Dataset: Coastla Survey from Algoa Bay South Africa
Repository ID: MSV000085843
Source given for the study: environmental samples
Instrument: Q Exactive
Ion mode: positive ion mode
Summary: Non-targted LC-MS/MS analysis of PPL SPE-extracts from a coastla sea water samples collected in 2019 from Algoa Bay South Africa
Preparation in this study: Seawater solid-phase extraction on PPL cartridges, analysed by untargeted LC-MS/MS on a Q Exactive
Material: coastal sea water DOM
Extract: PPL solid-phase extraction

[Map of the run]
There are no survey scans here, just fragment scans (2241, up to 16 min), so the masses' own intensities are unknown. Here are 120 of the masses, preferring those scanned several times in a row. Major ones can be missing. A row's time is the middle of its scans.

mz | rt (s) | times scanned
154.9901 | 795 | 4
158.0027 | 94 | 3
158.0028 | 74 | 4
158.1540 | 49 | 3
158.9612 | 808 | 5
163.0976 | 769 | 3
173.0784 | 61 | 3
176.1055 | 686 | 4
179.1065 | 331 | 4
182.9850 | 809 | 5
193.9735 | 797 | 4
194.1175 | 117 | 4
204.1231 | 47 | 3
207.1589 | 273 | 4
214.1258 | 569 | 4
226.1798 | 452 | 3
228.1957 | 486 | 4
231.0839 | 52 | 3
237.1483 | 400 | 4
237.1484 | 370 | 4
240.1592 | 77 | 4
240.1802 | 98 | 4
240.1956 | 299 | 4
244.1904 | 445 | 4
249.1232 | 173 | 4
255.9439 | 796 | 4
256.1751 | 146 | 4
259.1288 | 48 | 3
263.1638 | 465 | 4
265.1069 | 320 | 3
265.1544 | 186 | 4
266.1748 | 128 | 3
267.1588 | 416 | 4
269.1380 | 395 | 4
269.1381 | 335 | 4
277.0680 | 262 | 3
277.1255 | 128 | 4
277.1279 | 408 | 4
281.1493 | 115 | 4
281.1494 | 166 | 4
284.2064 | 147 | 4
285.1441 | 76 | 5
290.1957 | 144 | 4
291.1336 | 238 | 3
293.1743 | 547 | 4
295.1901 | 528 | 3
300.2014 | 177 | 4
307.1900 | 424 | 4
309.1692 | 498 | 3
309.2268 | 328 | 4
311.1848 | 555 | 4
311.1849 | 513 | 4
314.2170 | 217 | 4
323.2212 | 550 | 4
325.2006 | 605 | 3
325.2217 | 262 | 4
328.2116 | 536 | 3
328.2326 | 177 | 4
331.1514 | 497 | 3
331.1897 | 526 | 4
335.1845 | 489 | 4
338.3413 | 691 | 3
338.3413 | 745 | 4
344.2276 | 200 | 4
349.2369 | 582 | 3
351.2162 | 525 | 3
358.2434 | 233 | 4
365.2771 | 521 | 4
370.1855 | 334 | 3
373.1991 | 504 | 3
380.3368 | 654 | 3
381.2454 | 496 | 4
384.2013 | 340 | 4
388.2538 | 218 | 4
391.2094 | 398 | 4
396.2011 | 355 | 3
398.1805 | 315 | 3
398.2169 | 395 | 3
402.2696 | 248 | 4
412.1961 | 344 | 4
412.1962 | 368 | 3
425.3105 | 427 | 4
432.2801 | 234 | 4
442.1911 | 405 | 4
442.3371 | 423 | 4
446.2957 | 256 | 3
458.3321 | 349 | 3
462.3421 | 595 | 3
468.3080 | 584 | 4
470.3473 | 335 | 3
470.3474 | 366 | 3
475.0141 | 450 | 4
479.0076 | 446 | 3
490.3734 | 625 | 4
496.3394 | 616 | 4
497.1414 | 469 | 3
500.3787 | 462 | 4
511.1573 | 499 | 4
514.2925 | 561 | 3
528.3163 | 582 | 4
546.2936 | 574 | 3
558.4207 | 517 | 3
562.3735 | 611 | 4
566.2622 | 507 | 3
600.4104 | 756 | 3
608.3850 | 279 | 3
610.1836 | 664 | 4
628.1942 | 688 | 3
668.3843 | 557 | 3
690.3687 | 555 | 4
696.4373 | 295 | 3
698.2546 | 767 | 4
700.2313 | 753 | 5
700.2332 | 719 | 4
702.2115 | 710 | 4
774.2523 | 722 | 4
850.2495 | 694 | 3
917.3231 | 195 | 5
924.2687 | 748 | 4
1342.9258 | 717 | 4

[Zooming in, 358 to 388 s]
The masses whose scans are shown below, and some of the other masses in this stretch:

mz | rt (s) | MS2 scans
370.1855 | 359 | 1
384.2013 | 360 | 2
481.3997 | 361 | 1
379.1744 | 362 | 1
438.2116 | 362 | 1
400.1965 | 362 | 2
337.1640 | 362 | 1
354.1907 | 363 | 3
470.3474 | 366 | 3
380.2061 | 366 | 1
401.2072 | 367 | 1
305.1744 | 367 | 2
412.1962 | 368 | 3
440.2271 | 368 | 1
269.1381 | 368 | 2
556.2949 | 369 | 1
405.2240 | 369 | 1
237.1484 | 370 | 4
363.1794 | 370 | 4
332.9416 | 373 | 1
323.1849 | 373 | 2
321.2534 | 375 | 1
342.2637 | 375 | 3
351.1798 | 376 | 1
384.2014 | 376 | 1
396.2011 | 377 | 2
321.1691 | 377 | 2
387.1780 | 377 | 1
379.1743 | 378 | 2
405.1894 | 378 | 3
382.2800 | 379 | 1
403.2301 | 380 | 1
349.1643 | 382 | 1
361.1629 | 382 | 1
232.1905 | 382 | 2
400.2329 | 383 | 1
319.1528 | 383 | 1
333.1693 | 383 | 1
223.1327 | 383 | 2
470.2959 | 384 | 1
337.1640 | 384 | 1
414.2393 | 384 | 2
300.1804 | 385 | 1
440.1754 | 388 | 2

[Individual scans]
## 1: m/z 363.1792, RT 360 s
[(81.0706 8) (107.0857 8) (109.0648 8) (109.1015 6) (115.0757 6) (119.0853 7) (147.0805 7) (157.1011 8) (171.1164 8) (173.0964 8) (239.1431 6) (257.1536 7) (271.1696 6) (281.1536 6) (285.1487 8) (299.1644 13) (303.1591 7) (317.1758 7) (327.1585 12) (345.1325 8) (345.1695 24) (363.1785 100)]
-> Precursor loses H2O to 345.1695, 2 H2O to 327.1585, C2H4O2 to 303.1591, CH2O2 + H2O to 299.1644. Low-mass fragments fit 157.1011 C12H13+, 119.0853 C9H11+, 115.0757 C6H11O2+, 109.1015 C8H13+, 109.0648 C7H9O+, 107.0857 C8H11+.

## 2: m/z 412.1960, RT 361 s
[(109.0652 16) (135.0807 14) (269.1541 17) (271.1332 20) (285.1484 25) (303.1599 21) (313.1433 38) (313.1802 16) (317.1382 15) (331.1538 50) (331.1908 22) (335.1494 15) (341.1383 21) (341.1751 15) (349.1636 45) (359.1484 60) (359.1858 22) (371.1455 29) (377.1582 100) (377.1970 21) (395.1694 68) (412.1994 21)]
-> Likely formula C20H26O8 ([M+NH4]+, ion C20H30NO8+). Estimated probability 0.95.
Annotated peaks:
412.1994: C20H30NO8+ (precursor)
359.1484: C20H23O6+ loss of 2 H2O + NH3
341.1383: C20H21O5+
335.1494: C18H23O6+ loss of C2H7NO2
331.1538: C19H23O5+
317.1382: C18H21O5+
313.1433: C19H21O4+
303.1599: C18H23O4+
285.1484: C18H21O3+
271.1332: C17H19O3+
269.1541: C18H21O2+
135.0807: C9H11O+
109.0652: C7H9O+

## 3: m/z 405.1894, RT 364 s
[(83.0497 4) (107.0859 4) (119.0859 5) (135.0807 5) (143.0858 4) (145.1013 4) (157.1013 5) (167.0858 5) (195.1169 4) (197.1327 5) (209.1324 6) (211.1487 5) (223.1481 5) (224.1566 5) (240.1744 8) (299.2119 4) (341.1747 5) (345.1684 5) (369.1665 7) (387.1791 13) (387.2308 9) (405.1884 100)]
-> Precursor loses H2O to 387.1791, C2H4O2 to 345.1684, CH2O2 + H2O to 341.1747. Low-mass fragments fit 157.1013 C12H13+, 145.1013 C11H13+, 143.0858 C11H11+, 135.0807 C9H11O+, 119.0859 C9H11+, 107.0859 C8H11+, 83.0497 C5H7O+.

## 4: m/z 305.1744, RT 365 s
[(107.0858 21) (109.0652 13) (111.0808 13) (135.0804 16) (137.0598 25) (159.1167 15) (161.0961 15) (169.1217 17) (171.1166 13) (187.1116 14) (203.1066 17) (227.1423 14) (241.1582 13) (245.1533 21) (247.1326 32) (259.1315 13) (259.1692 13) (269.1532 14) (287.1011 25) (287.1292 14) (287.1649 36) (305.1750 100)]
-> The ion is C18H25O4+. Estimated probability 1.00.
Annotated peaks:
305.1750: C18H25O4+ (precursor)
287.1649: C18H23O3+ loss of H2O
269.1532: C18H21O2+ loss of 2 H2O
259.1692: C17H23O2+ loss of CH2O2
247.1326: C15H19O3+ loss of C3H6O
245.1533: C16H21O2+ loss of C2H4O2
241.1582: C17H21O+ loss of CH2O2 + H2O
203.1066: C13H15O2+
187.1116: C13H15O+
171.1166: C13H15+
169.1217: C10H17O2+
161.0961: C11H13O+
159.1167: C12H15+
137.0598: C8H9O2+
135.0804: C9H11O+
111.0808: C7H11O+
109.0652: C7H9O+
107.0858: C8H11+

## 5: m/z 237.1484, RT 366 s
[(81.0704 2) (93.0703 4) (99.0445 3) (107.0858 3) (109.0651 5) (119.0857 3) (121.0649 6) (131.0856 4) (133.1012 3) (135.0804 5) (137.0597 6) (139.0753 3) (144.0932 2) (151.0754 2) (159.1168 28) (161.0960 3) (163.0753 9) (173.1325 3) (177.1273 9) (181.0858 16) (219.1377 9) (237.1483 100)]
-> Likely formula C14H20O3 ([M+H]+, ion C14H21O3+). Estimated probability 0.90.
Annotated peaks:
237.1483: C14H21O3+ (precursor)
219.1377: C14H19O2+ loss of H2O
181.0858: C10H13O3+ loss of C4H8
177.1273: C12H17O+ loss of C2H4O2
173.1325: C13H17+ loss of CH2O2 + H2O
163.0753: C10H11O2+ loss of C4H10O
161.0960: C11H13O+ loss of C3H8O2
159.1168: C12H15+ loss of C2H6O3
151.0754: C9H11O2+ loss of C5H10O
139.0753: C8H11O2+ loss of C6H10O
137.0597: C8H9O2+
135.0804: C9H11O+
133.1012: C10H13+
131.0856: C10H11+
121.0649: C8H9O+
119.0857: C9H11+
109.0651: C7H9O+
107.0858: C8H11+
99.0445: C5H7O2+
93.0703: C7H9+
81.0704: C6H9+

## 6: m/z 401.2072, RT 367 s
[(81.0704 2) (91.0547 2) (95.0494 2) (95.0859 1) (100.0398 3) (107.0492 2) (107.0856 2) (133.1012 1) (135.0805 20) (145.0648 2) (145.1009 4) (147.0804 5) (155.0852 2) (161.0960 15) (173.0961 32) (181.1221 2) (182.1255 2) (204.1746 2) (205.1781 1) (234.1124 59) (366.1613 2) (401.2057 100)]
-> Likely formula C22H28N2O5 ([M+H]+, ion C22H29N2O5+). Estimated probability 0.85.
Annotated peaks:
401.2057: C22H29N2O5+ (precursor)
234.1124: C13H16NO3+
173.0961: C12H13O+
161.0960: C11H13O+
147.0804: C10H11O+
145.1009: C11H13+
135.0805: C9H11O+
100.0398: C4H6NO2+
Ranked candidates for C22H28N2O5 [M+H]+:
0.20 CC(Cc1ccc(OCC2CNC(=O)O2)cc1)NCC(O)COc1ccccc1 (in silico)
0.80 not listed

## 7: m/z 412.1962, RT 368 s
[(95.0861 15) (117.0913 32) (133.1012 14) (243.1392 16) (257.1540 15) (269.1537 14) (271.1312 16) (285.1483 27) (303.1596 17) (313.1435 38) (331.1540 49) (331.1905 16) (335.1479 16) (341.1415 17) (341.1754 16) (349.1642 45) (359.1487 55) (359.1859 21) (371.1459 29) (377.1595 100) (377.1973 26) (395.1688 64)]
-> Likely formula C20H26O8 ([M+NH4]+, ion C20H30NO8+). Estimated probability 0.94.
Annotated peaks:
377.1595: C20H25O7+ loss of H2O + NH3
359.1487: C20H23O6+ loss of 2 H2O + NH3
349.1642: C19H25O6+ loss of CH5NO2
331.1540: C19H23O5+
313.1435: C19H21O4+
303.1596: C18H23O4+
285.1483: C18H21O3+
269.1537: C18H21O2+
257.1540: C17H21O2+
243.1392: C16H19O2+
133.1012: C10H13+
117.0913: C6H13O2+
95.0861: C7H11+

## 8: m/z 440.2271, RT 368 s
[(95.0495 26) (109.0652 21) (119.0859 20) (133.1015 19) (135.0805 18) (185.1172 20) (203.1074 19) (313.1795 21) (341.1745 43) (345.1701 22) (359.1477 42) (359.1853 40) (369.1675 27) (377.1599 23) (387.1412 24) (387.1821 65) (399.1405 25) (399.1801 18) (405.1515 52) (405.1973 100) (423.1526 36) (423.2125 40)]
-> Likely formula C22H30O8 ([M+NH4]+, ion C22H34NO8+). Estimated probability 0.94.
Annotated peaks:
387.1821: C22H27O6+ loss of 2 H2O + NH3
377.1599: C20H25O7+
359.1853: C21H27O5+
345.1701: C20H25O5+
341.1745: C21H25O4+
313.1795: C20H25O3+
203.1074: C13H15O2+
185.1172: C10H17O3+
135.0805: C9H11O+
133.1015: C10H13+
119.0859: C9H11+
109.0652: C7H9O+
95.0495: C6H7O+

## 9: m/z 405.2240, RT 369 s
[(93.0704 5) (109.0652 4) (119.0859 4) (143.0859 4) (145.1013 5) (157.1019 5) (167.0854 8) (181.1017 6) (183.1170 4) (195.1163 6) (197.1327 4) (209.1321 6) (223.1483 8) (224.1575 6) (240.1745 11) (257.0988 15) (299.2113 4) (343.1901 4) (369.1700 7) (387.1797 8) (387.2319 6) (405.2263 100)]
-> Low-mass fragments fit 157.1019 C12H13+, 145.1013 C11H13+, 143.0859 C11H11+, 119.0859 C9H11+, 109.0652 C7H9O+, 93.0704 C7H9+.

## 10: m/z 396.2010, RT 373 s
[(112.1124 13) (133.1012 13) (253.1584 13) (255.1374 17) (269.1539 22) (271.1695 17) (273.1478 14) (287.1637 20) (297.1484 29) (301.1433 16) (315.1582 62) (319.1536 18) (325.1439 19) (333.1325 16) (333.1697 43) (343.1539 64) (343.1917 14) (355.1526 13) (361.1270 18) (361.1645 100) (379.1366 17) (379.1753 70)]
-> Likely formula C20H26O7 ([M+NH4]+, ion C20H30NO7+). Estimated probability 0.95.
Annotated peaks:
379.1753: C20H27O7+ loss of NH3
361.1645: C20H25O6+ loss of H2O + NH3
343.1539: C20H23O5+ loss of 2 H2O + NH3
333.1697: C19H25O5+ loss of CH5NO2
325.1439: C20H21O4+
319.1536: C18H23O5+ loss of C2H7NO2
301.1433: C18H21O4+
297.1484: C19H21O3+
287.1637: C18H23O3+
271.1695: C18H23O2+
269.1539: C18H21O2+
253.1584: C18H21O+
133.1012: C10H13+

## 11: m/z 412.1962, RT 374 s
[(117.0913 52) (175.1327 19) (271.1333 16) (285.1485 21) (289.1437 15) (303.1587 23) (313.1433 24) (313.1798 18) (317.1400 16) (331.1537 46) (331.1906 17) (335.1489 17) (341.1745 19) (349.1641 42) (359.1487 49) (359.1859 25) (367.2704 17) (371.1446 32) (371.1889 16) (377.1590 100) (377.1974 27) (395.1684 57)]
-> Likely formula C20H26O8 ([M+NH4]+, ion C20H30NO8+). Estimated probability 0.92.
Annotated peaks:
377.1590: C20H25O7+ loss of H2O + NH3
359.1487: C20H23O6+ loss of 2 H2O + NH3
349.1641: C19H25O6+ loss of CH5NO2
335.1489: C18H23O6+ loss of C2H7NO2
331.1537: C19H23O5+
317.1400: C18H21O5+
313.1433: C19H21O4+
303.1587: C18H23O4+
289.1437: C17H21O4+
285.1485: C18H21O3+
271.1333: C17H19O3+
175.1327: C9H19O3+
117.0913: C6H13O2+

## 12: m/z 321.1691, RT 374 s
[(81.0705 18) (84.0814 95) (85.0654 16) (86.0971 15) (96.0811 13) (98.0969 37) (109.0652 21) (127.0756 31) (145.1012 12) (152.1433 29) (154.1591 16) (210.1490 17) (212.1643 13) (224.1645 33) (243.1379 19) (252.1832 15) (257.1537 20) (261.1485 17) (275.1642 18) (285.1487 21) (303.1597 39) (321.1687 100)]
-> Precursor loses H2O to 303.1597, 2 H2O to 285.1487, CH2O2 to 275.1642, CH2O2 + H2O to 257.1537. Low-mass fragments fit 154.1591 C10H20N+, 152.1433 C10H18N+, 145.1012 C11H13+, 127.0756 C7H11O2+, 109.0652 C7H9O+, 98.0969 C6H12N+, 96.0811 C6H10N+, 86.0971 C5H12N+, 85.0654 C5H9O+, 84.0814 C5H10N+, 81.0705 C6H9+. Possible markers: 86.0971 (leucine or isoleucine immonium), 84.0814 (lysine or pipecolate immonium).

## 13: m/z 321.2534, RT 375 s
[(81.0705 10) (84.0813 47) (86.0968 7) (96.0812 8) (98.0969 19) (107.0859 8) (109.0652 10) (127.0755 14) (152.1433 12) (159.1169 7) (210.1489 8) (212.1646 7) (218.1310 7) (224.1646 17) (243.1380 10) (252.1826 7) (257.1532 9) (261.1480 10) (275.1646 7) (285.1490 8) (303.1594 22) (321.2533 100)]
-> Low-mass fragments fit 159.1169 C12H15+, 152.1433 C10H18N+, 127.0755 C7H11O2+, 109.0652 C7H9O+, 107.0859 C8H11+, 98.0969 C6H12N+, 96.0812 C6H10N+, 86.0968 C5H12N+, 84.0813 C5H10N+, 81.0705 C6H9+. Possible markers: 84.0813 (lysine or pipecolate immonium).

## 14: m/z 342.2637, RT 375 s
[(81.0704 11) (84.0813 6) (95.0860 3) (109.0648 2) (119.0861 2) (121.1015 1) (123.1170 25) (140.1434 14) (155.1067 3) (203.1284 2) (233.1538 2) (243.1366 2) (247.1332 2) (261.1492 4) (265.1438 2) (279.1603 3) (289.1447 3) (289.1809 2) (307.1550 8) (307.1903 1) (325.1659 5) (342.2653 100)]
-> The ion is C19H36NO4+. Estimated probability 1.00. Class: Fatty Acyls.
Annotated peaks:
342.2653: C19H36NO4+ (precursor)
203.1284: C10H19O4+
155.1067: C9H15O2+
140.1434: C9H18N+
123.1170: C9H15+
121.1015: C9H13+
119.0861: C9H11+
109.0648: C7H9O+
95.0860: C7H11+
84.0813: C5H10N+
81.0704: C6H9+

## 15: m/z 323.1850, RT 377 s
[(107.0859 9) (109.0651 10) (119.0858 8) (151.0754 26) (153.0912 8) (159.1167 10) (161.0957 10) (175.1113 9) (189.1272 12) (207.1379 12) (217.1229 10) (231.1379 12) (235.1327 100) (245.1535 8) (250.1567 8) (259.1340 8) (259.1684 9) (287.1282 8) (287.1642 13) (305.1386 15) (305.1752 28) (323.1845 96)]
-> The ion is C18H27O5+. Estimated probability 1.00.
Annotated peaks:
323.1845: C18H27O5+ (precursor)
305.1752: C18H25O4+ loss of H2O
287.1642: C18H23O3+ loss of 2 H2O
259.1340: C16H19O3+
245.1535: C16H21O2+ loss of C2H6O3
235.1327: C14H19O3+ loss of C4H8O2
231.1379: C15H19O2+ loss of C3H8O3
217.1229: C14H17O2+
207.1379: C13H19O2+
189.1272: C13H17O+
175.1113: C12H15O+
161.0957: C11H13O+
159.1167: C12H15+
153.0912: C9H13O2+
151.0754: C9H11O2+
119.0858: C9H11+
109.0651: C7H9O+
107.0859: C8H11+

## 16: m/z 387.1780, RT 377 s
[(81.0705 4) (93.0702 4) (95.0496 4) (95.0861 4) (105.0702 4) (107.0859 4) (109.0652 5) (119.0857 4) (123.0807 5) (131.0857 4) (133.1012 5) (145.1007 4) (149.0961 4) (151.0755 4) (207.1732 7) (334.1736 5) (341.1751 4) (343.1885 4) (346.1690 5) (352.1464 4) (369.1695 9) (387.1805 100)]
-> Likely formula C20H28O6 ([M+Na]+, ion C20H28NaO6+). Estimated probability 0.92.
Annotated peaks:
387.1805: C20H28NaO6+ (precursor)
343.1885: C19H28NaO4+ loss of CO2
207.1732: C12H24NaO+
151.0755: C9H11O2+
149.0961: C10H13O+
145.1007: C11H13+
133.1012: C10H13+
131.0857: C10H11+
123.0807: C8H11O+
119.0857: C9H11+
109.0652: C7H9O+
107.0859: C8H11+
105.0702: C8H9+
95.0861: C7H11+
95.0496: C6H7O+
93.0702: C7H9+
81.0705: C6H9+

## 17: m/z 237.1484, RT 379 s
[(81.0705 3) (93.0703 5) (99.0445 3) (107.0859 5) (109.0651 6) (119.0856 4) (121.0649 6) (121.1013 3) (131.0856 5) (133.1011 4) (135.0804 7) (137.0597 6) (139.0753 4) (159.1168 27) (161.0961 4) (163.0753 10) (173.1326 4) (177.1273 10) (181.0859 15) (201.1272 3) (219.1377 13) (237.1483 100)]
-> Likely formula C14H20O3 ([M+H]+, ion C14H21O3+). Estimated probability 0.90.
Annotated peaks:
237.1483: C14H21O3+ (precursor)
219.1377: C14H19O2+ loss of H2O
201.1272: C14H17O+ loss of 2 H2O
181.0859: C10H13O3+ loss of C4H8
177.1273: C12H17O+ loss of C2H4O2
173.1326: C13H17+ loss of CH2O2 + H2O
163.0753: C10H11O2+ loss of C4H10O
161.0961: C11H13O+ loss of C3H8O2
159.1168: C12H15+ loss of C2H6O3
139.0753: C8H11O2+ loss of C6H10O
137.0597: C8H9O2+
135.0804: C9H11O+
133.1011: C10H13+
131.0856: C10H11+
121.1013: C9H13+
121.0649: C8H9O+
119.0856: C9H11+
109.0651: C7H9O+
107.0859: C8H11+
99.0445: C5H7O2+
93.0703: C7H9+
81.0705: C6H9+

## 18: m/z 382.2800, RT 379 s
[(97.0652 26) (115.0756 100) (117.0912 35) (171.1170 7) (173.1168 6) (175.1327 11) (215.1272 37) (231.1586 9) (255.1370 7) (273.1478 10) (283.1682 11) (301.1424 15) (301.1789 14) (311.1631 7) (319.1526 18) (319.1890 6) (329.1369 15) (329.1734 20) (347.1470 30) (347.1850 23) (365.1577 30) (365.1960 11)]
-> Likely formula C18H36O7 ([M+NH4]+, ion C18H40NO7+).

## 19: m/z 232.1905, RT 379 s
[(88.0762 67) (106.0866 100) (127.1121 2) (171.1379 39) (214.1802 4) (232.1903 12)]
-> Likely N,N-bis(2-hydroxyethyl)octanamide, CCCCCCCC(=O)N(CCO)CCO (C12H25NO3, [M+H]+). Estimated probability 0.78. Class: Fatty Acyls.
Annotated peaks:
232.1903: C12H26NO3+ (precursor)
214.1802: C12H24NO2+ loss of H2O
171.1379: C10H19O2+ loss of C2H7NO
106.0866: C4H12NO2+ (*N(CCO)CCO)
88.0762: C4H10NO+
Ranked candidates for C12H25NO3 [M+H]+:
0.78 N,N-bis(2-hydroxyethyl)octanamide, CCCCCCCC(=O)N(CCO)CCO
0.22 not listed

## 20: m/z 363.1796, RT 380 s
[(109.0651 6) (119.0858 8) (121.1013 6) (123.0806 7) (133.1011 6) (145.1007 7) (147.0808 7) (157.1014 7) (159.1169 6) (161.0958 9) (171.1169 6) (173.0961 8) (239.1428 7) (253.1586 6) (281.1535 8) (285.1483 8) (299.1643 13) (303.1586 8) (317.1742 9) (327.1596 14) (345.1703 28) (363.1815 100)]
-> The ion is C20H27O6+. Estimated probability 1.00.
Annotated peaks:
363.1815: C20H27O6+ (precursor)
345.1703: C20H25O5+ loss of H2O
327.1596: C20H23O4+ loss of 2 H2O
299.1643: C19H23O3+ loss of CH2O2 + H2O
285.1483: C18H21O3+ loss of C2H6O3
281.1535: C19H21O2+
253.1586: C18H21O+
239.1428: C17H19O+
173.0961: C12H13O+
171.1169: C13H15+
161.0958: C11H13O+
159.1169: C12H15+
157.1014: C12H13+
147.0808: C10H11O+
145.1007: C11H13+
133.1011: C10H13+
123.0806: C8H11O+
121.1013: C9H13+
119.0858: C9H11+
109.0651: C7H9O+

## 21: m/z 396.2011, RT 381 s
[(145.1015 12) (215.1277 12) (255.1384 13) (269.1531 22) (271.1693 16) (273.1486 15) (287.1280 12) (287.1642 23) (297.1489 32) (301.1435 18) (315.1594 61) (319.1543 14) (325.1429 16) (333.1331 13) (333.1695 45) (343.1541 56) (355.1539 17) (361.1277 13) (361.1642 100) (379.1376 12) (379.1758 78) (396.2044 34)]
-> Likely formula C20H26O7 ([M+NH4]+, ion C20H30NO7+). Estimated probability 0.95.
Annotated peaks:
396.2044: C20H30NO7+ (precursor)
379.1758: C20H27O7+ loss of NH3
361.1642: C20H25O6+ loss of H2O + NH3
343.1541: C20H23O5+ loss of 2 H2O + NH3
333.1695: C19H25O5+ loss of CH5NO2
333.1331: C18H21O6+
325.1429: C20H21O4+
319.1543: C18H23O5+ loss of C2H7NO2
315.1594: C19H23O4+
301.1435: C18H21O4+
297.1489: C19H21O3+
287.1642: C18H23O3+
287.1280: C17H19O4+
273.1486: C17H21O3+
271.1693: C18H23O2+
269.1531: C18H21O2+
255.1384: C17H19O2+
215.1277: C11H19O4+
145.1015: C11H13+

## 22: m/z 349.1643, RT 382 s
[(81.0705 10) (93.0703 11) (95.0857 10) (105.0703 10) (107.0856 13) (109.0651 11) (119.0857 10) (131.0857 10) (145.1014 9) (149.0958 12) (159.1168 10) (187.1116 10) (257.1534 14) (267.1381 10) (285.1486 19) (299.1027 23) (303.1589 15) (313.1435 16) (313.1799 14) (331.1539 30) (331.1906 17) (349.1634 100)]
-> The ion is C19H25O6+. Estimated probability 0.99.
Annotated peaks:
349.1634: C19H25O6+ (precursor)
331.1539: C19H23O5+ loss of H2O
313.1435: C19H21O4+ loss of 2 H2O
303.1589: C18H23O4+ loss of CH2O2
285.1486: C18H21O3+ loss of CH2O2 + H2O
267.1381: C18H19O2+
257.1534: C17H21O2+ loss of C2H4O4
187.1116: C13H15O+
159.1168: C12H15+
149.0958: C10H13O+
145.1014: C11H13+
131.0857: C10H11+
119.0857: C9H11+
109.0651: C7H9O+
107.0856: C8H11+
105.0703: C8H9+
95.0857: C7H11+
93.0703: C7H9+
81.0705: C6H9+

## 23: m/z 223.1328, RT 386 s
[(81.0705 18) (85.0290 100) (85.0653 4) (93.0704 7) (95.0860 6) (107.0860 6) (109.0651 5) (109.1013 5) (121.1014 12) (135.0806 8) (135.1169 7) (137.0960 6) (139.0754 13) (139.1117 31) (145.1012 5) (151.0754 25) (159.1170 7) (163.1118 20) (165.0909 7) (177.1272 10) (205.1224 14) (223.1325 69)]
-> The ion is C13H19O3+. Estimated probability 1.00.
Annotated peaks:
223.1325: C13H19O3+ (precursor)
205.1224: C13H17O2+ loss of H2O
177.1272: C12H17O+ loss of CH2O2
165.0909: C10H13O2+ loss of C3H6O
163.1118: C11H15O+ loss of C2H4O2
159.1170: C12H15+ loss of CH2O2 + H2O
151.0754: C9H11O2+ loss of C4H8O
145.1012: C11H13+ loss of C2H6O3
139.1117: C9H15O+ loss of C4H4O2
139.0754: C8H11O2+ loss of C5H8O
137.0960: C9H13O+ loss of C4H6O2
135.1169: C10H15+ loss of C3H4O3
135.0806: C9H11O+ loss of C4H8O2
121.1014: C9H13+
109.1013: C8H13+
109.0651: C7H9O+
107.0860: C8H11+
95.0860: C7H11+
93.0704: C7H9+
85.0653: C5H9O+
85.0290: C4H5O2+
81.0705: C6H9+

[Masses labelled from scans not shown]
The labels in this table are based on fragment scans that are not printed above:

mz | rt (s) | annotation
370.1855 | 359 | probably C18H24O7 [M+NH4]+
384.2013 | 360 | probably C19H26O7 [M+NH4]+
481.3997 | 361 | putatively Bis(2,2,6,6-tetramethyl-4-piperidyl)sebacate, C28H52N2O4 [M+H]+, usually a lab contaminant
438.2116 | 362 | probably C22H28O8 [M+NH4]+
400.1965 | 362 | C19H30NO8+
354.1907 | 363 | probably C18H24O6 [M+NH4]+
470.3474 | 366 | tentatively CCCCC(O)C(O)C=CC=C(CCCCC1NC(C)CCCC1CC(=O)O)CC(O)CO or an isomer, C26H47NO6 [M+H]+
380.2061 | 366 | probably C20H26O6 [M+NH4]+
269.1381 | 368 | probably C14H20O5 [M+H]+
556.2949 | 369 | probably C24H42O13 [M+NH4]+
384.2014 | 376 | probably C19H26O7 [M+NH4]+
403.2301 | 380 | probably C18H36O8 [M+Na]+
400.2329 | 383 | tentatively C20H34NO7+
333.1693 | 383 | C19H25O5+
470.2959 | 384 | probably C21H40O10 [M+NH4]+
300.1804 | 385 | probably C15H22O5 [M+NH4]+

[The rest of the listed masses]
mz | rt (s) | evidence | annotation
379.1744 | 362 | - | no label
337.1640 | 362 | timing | probably [M+H]+ of the molecule that gives 354.1907 (C18H24O6)
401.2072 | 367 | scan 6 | probably C22H28N2O5 [M+H]+
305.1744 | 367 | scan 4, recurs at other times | C18H25O4+ (perhaps background, or a peak's tail)
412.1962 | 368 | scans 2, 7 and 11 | probably C20H26O8 [M+NH4]+
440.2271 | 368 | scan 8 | probably C22H30O8 [M+NH4]+
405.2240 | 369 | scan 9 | no label
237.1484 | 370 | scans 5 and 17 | probably C14H20O3 [M+H]+
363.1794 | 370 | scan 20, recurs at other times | C20H27O6+ (perhaps background, or a peak's tail)
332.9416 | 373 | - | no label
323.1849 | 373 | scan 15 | C18H27O5+
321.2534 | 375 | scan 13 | no label
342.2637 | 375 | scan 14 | C19H36NO4+
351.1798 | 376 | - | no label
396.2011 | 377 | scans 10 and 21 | probably C20H26O7 [M+NH4]+
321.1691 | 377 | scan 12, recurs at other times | no label (perhaps background, or a peak's tail)
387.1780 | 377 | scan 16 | probably C20H28O6 [M+Na]+
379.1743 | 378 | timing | probably [M+H]+ of the molecule that gives 396.2011 (C20H26O7)
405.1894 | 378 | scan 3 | no label
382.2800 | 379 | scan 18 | probably C18H36O7 [M+NH4]+
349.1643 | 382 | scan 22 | C19H25O6+
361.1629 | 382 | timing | probably [M+H-H2O]+ of the molecule that gives 396.2011 (C20H26O7)
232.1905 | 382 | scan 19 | likely N,N-bis(2-hydroxyethyl)octanamide, C12H25NO3 [M+H]+, usually a lab contaminant
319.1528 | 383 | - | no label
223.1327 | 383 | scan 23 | C13H19O3+
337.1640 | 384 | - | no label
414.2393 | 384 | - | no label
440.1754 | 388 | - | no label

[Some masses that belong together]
- At 363 s, 2 masses probably come from one molecule, C18H24O6: 354.1907 [M+NH4]+ and 337.1640 [M+H]+.
- At 377 s, 3 masses probably come from one molecule, C20H26O7: 396.2011 [M+NH4]+, 379.1743 [M+H]+ and 361.1629 [M+H-H2O]+.